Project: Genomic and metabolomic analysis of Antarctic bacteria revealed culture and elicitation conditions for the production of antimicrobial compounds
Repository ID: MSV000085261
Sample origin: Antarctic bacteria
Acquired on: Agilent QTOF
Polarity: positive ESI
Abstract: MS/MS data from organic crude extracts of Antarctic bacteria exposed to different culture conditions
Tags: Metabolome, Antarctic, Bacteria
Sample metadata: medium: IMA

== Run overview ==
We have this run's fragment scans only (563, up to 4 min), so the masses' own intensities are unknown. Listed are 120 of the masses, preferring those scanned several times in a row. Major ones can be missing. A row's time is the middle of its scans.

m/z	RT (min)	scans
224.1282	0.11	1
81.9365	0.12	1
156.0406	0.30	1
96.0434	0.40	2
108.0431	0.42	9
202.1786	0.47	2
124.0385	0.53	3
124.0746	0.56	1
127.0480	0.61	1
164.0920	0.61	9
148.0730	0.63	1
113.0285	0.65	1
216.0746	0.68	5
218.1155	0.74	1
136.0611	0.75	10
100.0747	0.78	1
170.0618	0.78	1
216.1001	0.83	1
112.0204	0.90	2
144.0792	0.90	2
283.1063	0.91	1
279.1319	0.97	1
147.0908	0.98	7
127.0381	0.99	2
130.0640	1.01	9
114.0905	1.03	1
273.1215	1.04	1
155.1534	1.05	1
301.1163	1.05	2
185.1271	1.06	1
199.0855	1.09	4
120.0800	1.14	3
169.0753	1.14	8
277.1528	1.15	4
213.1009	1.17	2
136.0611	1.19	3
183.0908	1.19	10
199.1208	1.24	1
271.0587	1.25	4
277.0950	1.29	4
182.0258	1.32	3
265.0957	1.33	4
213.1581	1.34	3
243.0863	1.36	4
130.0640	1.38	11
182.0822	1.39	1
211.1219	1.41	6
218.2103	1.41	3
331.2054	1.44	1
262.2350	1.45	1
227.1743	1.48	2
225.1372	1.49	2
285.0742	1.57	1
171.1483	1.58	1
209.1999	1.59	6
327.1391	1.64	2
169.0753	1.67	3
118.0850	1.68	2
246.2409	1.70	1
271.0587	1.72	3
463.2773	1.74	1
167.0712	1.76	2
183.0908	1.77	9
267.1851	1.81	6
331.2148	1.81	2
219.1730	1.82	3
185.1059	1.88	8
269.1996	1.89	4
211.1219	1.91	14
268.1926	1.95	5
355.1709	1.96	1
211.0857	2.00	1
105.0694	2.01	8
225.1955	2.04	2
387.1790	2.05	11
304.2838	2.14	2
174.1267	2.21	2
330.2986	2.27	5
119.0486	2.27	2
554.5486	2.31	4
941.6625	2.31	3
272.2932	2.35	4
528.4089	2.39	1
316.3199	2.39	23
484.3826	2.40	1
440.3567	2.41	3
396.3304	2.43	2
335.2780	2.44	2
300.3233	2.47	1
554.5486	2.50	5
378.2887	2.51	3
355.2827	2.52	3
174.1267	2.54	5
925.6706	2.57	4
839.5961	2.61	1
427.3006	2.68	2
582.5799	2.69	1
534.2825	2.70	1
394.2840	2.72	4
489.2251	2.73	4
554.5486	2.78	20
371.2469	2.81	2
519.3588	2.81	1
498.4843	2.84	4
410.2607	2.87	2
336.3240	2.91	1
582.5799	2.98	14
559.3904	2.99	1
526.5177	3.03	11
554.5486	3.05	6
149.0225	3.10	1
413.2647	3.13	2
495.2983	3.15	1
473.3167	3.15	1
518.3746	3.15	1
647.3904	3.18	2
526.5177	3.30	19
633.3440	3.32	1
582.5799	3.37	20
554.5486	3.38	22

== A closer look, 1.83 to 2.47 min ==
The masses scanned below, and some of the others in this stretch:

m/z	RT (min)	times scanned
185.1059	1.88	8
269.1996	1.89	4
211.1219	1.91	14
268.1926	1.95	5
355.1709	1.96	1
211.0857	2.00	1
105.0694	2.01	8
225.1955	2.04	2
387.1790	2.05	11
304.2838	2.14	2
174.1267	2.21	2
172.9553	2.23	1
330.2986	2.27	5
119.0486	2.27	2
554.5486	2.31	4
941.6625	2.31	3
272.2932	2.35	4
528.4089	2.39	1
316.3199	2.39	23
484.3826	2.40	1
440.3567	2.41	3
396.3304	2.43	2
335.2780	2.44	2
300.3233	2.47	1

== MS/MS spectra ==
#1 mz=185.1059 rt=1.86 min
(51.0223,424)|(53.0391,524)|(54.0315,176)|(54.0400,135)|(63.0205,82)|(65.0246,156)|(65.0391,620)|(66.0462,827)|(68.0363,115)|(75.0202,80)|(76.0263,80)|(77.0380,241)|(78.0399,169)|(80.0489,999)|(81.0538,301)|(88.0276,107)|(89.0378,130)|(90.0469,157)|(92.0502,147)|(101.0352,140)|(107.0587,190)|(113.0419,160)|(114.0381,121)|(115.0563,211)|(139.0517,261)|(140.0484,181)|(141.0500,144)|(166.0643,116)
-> Likely formula C12H12N2 ([M+H]+, ion C12H13N2+). (p = 0.98).
Peak formulas, by exact mass:
- 51.0223 C4H3+
- 53.0391 C4H5+
- 65.0391 C5H5+
- 77.0380 C6H5+
- 80.0489 C5H6N+
- 89.0378 C7H5+ (loss of C5H8N2)
- 92.0502 C6H6N+ (loss of C6H7N)
- 107.0587 C6H7N2+ (loss of C6H6)
- 140.0484 C10H6N+ (loss of C2H7N)

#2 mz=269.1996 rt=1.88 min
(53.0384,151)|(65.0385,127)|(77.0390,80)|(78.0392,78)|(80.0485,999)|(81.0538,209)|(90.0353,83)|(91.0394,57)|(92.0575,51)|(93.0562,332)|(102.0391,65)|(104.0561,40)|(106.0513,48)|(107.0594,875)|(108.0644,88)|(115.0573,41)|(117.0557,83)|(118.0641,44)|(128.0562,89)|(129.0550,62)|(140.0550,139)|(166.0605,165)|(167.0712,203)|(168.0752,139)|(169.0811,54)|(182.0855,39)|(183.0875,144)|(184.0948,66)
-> [M+H]+ of C18H24N2, probably 6PPD, CC(C)CC(C)Nc1ccc(Nc2ccccc2)cc1. (p = 0.87). Likely class: Organonitrogen compounds.
Peak formulas, by exact mass:
- 53.0384 C4H5+
- 65.0385 C5H5+
- 77.0390 C6H5+ phenyl
- 80.0485 C5H6N+
- 107.0594 C6H7N2+
- 118.0641 C8H8N+
Chance of each structure for C18H24N2 [M+H]+:
- 6PPD, CC(C)CC(C)Nc1ccc(Nc2ccccc2)cc1: 0.87
- 4-N-hexan-2-yl-1-N-phenylbenzene-1,4-diamine, CCCCC(C)Nc1ccc(Nc2ccccc2)cc1: 0.04
- not listed: 0.09

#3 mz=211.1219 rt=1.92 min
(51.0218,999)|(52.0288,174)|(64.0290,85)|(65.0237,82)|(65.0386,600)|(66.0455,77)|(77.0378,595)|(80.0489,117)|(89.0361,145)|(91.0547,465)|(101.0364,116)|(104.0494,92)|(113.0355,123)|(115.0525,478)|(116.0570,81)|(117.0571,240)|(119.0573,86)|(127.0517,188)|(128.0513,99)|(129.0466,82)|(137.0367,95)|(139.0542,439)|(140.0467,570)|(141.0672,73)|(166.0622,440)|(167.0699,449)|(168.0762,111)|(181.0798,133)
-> Likely formula C14H14N2 ([M+H]+, ion C14H15N2+). (p = 0.88).
Peak formulas, by exact mass:
- 51.0218 C4H3+
- 65.0386 C5H5+
- 77.0378 C6H5+
- 80.0489 C5H6N+
- 91.0547 C7H7+
- 104.0494 C7H6N+
- 115.0525 C9H7+ (loss of C5H8N2)
- 139.0542 C11H7+ (loss of C3H8N2)
Chance of each structure for C14H14N2 [M+H]+:
- N,N-diphenylaziridin-1-amine, c1ccc(N(c2ccccc2)N2CC2)cc1: 0.07
- 2-ethenyl-1,1-diphenylhydrazine, C=CNN(c1ccccc1)c1ccccc1: 0.05
- not listed: 0.88

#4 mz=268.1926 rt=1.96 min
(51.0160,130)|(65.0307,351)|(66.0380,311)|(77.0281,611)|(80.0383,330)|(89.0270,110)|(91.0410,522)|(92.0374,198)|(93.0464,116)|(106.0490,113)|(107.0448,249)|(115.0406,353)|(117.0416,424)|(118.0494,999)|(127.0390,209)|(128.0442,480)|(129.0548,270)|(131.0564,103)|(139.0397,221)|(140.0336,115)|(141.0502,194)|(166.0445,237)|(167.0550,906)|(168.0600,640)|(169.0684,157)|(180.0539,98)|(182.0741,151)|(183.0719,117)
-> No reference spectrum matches. No formula scored well. Low-mass fragments fit 118.0494 C4H8NO3+, 106.0490 C3H8NO3+.

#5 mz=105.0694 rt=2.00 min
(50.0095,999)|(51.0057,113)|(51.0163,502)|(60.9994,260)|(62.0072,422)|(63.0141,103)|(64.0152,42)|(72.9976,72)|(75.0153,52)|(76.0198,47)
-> The ion is C8H9+. Much of the strong signal is not assigned to this ion.

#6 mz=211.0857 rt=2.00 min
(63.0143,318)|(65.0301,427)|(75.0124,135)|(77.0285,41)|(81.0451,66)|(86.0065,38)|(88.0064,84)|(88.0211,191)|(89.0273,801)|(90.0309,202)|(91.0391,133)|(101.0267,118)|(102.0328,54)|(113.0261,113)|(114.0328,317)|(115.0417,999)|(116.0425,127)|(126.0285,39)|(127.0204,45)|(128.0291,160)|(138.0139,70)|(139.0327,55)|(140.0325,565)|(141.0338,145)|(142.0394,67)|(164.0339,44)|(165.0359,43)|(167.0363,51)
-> Tentative composition C13H11N2O+. This scan alone may not settle the call.

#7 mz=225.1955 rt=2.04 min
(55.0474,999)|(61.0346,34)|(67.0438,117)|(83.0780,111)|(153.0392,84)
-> The ion is C13H25N2O+. This scan alone may not settle the call. Much of the strong signal is not assigned to this ion.

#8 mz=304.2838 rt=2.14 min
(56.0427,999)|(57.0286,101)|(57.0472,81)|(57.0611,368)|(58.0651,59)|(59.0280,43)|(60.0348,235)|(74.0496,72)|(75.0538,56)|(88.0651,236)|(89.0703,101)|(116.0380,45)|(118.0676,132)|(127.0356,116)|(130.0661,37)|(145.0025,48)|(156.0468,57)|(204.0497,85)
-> Tentative composition C17H38NO3+. This ion alone may not settle the call. Much of the strong signal is not assigned to this ion.

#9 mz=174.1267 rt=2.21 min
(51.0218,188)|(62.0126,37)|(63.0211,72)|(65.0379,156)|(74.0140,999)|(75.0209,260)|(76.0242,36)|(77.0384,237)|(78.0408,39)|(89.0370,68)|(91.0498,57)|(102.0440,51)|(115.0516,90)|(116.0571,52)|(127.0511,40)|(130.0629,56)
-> The ion is C12H16N+. (p = 0.98). Likely class: Quinolines and derivatives. This scan alone may not settle the call.
Peak formulas, by exact mass:
- 51.0218 C4H3+
- 63.0211 C5H3+
- 65.0379 C5H5+
- 77.0384 C6H5+ (loss of C6H11N)
- 89.0370 C7H5+ (loss of C5H11N)

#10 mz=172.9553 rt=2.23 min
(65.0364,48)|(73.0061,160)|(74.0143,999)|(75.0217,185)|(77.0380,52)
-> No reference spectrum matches. Candidate ion formulas, none certain: C7H3Cl2O+, score 0.80.

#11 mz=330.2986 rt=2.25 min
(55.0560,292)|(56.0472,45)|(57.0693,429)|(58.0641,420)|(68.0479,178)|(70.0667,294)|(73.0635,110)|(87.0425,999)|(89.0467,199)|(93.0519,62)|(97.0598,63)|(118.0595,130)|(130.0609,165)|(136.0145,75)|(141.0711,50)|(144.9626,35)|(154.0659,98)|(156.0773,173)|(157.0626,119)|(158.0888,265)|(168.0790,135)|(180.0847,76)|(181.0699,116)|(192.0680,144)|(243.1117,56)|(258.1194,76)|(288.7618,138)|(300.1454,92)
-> The ion is C19H40NO3+. This scan alone may not settle the call. (p = 0.94).
Peak formulas, by exact mass:
- 57.0693 C4H9+
- 73.0635 C4H9O+
- 87.0425 C4H7O2+

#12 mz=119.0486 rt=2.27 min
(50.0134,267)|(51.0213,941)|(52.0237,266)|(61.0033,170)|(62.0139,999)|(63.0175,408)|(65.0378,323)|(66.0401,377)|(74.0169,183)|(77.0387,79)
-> Likely formula C8H6O ([M+H]+, ion C8H7O+). (p = 0.90).
Peak formulas, by exact mass:
- 51.0213 C4H3+ (loss of C4H4O)
- 65.0378 C5H5+ (loss of C3H2O)
- 77.0387 C6H5+ (loss of C2H2O)

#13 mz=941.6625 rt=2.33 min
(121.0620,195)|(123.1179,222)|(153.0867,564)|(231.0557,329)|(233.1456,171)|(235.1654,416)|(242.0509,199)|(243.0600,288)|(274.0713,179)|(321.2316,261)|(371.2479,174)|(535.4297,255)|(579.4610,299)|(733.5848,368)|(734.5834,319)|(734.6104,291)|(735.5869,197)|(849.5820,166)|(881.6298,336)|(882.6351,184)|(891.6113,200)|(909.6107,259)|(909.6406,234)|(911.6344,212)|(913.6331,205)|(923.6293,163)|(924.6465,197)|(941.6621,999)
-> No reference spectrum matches. No formula scored well. Neutral losses: C2H4 to 913.6331, CH4O to 909.6406. Low-mass fragments fit 123.1179 C9H15+.

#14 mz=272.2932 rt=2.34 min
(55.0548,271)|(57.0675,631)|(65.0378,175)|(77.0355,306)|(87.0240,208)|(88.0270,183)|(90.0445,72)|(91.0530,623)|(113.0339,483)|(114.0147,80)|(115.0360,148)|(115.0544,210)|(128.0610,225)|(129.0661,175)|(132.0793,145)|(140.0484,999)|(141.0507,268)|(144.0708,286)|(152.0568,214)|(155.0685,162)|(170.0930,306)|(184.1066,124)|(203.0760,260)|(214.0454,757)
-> Tentative composition C17H38NO+. This scan alone may not settle the call. Much of the strong signal is not assigned to this ion.

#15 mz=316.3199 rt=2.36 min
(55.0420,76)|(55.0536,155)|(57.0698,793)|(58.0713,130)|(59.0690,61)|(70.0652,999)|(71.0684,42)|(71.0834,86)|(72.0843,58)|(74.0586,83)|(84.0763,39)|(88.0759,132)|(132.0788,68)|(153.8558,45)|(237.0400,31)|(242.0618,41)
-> Tentatively 2-[2-hydroxyethyl(pentadecyl)amino]ethanol, CCCCCCCCCCCCCCCN(CCO)CCO or a related isomer (C19H41NO2, [M+H]+). (p = 0.54). Likely class: Organonitrogen compounds.
Peak formulas, by exact mass:
- 55.0536 C4H7+
- 57.0698 C4H9+
- 70.0652 C4H8N+
- 74.0586 C3H8NO+
- 88.0759 C4H10NO+

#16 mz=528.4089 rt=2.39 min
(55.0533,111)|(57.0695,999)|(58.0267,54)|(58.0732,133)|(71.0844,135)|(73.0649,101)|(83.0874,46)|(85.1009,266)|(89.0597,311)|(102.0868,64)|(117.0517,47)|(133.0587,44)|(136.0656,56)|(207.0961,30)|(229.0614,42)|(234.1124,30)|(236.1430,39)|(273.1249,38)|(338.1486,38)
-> Tentatively CCCCCCCCCCOCCOCCOCCOCCOCCOCCOCCOCCO or a related isomer (C26H54O9, [M+NH4]+). (p = 0.60). Likely class: Organooxygen compounds.
Peak formulas, by exact mass:
- 55.0533 C4H7+
- 57.0695 C4H9+
- 71.0844 C5H11+
- 73.0649 C4H9O+
- 85.1009 C6H13+
- 89.0597 C4H9O2+

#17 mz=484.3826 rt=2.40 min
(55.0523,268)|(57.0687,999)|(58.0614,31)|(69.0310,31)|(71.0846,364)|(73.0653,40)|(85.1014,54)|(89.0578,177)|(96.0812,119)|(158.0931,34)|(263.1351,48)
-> Likely formula C24H50O8 ([M+NH4]+, ion C24H54NO8+). (p = 0.90). Likely class: Organooxygen compounds.
Peak formulas, by exact mass:
- 57.0687 C4H9+
- 71.0846 C5H11+
- 73.0653 C4H9O+
- 85.1014 C6H13+
Chance of each structure for C24H50O8 [M+NH4]+:
- CCCCCCCCCCOCCOCCOCCOCCOCCOCCOCCO: 0.50
- CC(C)CCCCCCCOCCOCCOCCOCCOCCOCCOCCO: 0.05
- CCCCCCCCOCCOCCOCCOCCOCCOCCOCCOCC: 0.04
- not listed: 0.41

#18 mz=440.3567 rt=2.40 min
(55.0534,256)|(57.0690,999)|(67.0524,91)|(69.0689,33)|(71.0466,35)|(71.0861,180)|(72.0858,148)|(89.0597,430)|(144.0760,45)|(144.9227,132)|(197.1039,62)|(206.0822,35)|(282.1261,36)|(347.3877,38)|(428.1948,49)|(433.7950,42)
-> Likely formula C22H46O7 ([M+NH4]+, ion C22H50NO7+). (p = 0.81). Likely class: Organooxygen compounds.
Peak formulas, by exact mass:
- 55.0534 C4H7+
- 57.0690 C4H9+
- 67.0524 C5H7+
- 71.0861 C5H11+
- 89.0597 C4H9O2+
Chance of each structure for C22H46O7 [M+NH4]+:
- CCCCCCCCCCOCCOCCOCCOCCOCCOCCO: 0.50
- not listed: 0.50

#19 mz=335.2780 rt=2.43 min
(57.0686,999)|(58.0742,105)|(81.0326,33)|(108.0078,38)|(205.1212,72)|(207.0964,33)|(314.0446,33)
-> Likely formula C18H38O5 ([M+H]+, ion C18H39O5+). (p = 0.92). Likely class: Organooxygen compounds. This scan alone may not settle the call.
Peak formulas, by exact mass:
- 57.0686 C4H9+
Chance of each structure for C18H38O5 [M+H]+:
- 2-[2-[2-(2-decoxyethoxy)ethoxy]ethoxy]ethanol, CCCCCCCCCCOCCOCCOCCOCCO: 0.42
- 2-[2-[2-[2-(3-methylnonoxy)ethoxy]ethoxy]ethoxy]ethanol, CCCCCCC(C)CCOCCOCCOCCOCCO: 0.05
- not listed: 0.53

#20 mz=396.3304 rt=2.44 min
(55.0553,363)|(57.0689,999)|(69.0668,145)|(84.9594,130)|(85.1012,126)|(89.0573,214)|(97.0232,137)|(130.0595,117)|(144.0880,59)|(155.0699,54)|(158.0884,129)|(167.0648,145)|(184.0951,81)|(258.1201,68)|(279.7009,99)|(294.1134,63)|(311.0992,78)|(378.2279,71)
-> Tentative composition C20H46NO6+. (p = 0.51).
Peak formulas, by exact mass:
- 55.0553 C4H7+
- 57.0689 C4H9+
- 85.1012 C6H13+
- 155.0699 C8H11O3+
Chance of each structure for C20H42O6 [M+NH4]+:
- 2-[2-[2-[2-(2-decoxyethoxy)ethoxy]ethoxy]ethoxy]ethanol, CCCCCCCCCCOCCOCCOCCOCCOCCO: 0.34
- not listed: 0.66

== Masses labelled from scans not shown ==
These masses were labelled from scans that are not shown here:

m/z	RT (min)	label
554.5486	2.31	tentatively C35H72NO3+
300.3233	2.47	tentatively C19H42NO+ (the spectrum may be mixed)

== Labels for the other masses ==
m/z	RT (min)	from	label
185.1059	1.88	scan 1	probably C12H12N2 [M+H]+
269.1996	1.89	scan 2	likely 6PPD, C18H24N2 [M+H]+, usually a lab contaminant
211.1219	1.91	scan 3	probably C14H14N2 [M+H]+
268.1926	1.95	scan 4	unknown
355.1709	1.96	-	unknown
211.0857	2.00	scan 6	tentatively C13H11N2O+
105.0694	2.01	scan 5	probably C8H9+ (the spectrum may be mixed)
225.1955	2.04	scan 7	probably C13H25N2O+ (the spectrum may be mixed)
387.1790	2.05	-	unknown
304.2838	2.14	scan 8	tentatively C17H38NO3+ (the spectrum may be mixed)
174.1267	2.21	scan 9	probably C12H16N+
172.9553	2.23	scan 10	unknown
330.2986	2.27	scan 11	probably C19H40NO3+
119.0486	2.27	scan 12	probably C8H6O [M+H]+
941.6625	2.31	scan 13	unknown
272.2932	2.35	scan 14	tentatively C17H38NO+ (the spectrum may be mixed)
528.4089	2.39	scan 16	tentatively CCCCCCCCCCOCCOCCOCCOCCOCCOCCOCCOCCO or an isomer, C26H54O9 [M+NH4]+, usually a lab contaminant
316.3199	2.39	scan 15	tentatively 2-[2-hydroxyethyl(pentadecyl)amino]ethanol or an isomer, C19H41NO2 [M+H]+, usually a lab contaminant
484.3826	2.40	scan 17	probably C24H50O8 [M+NH4]+
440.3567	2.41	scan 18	probably C22H46O7 [M+NH4]+
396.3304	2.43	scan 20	tentatively C20H46NO6+
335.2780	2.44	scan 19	probably C18H38O5 [M+H]+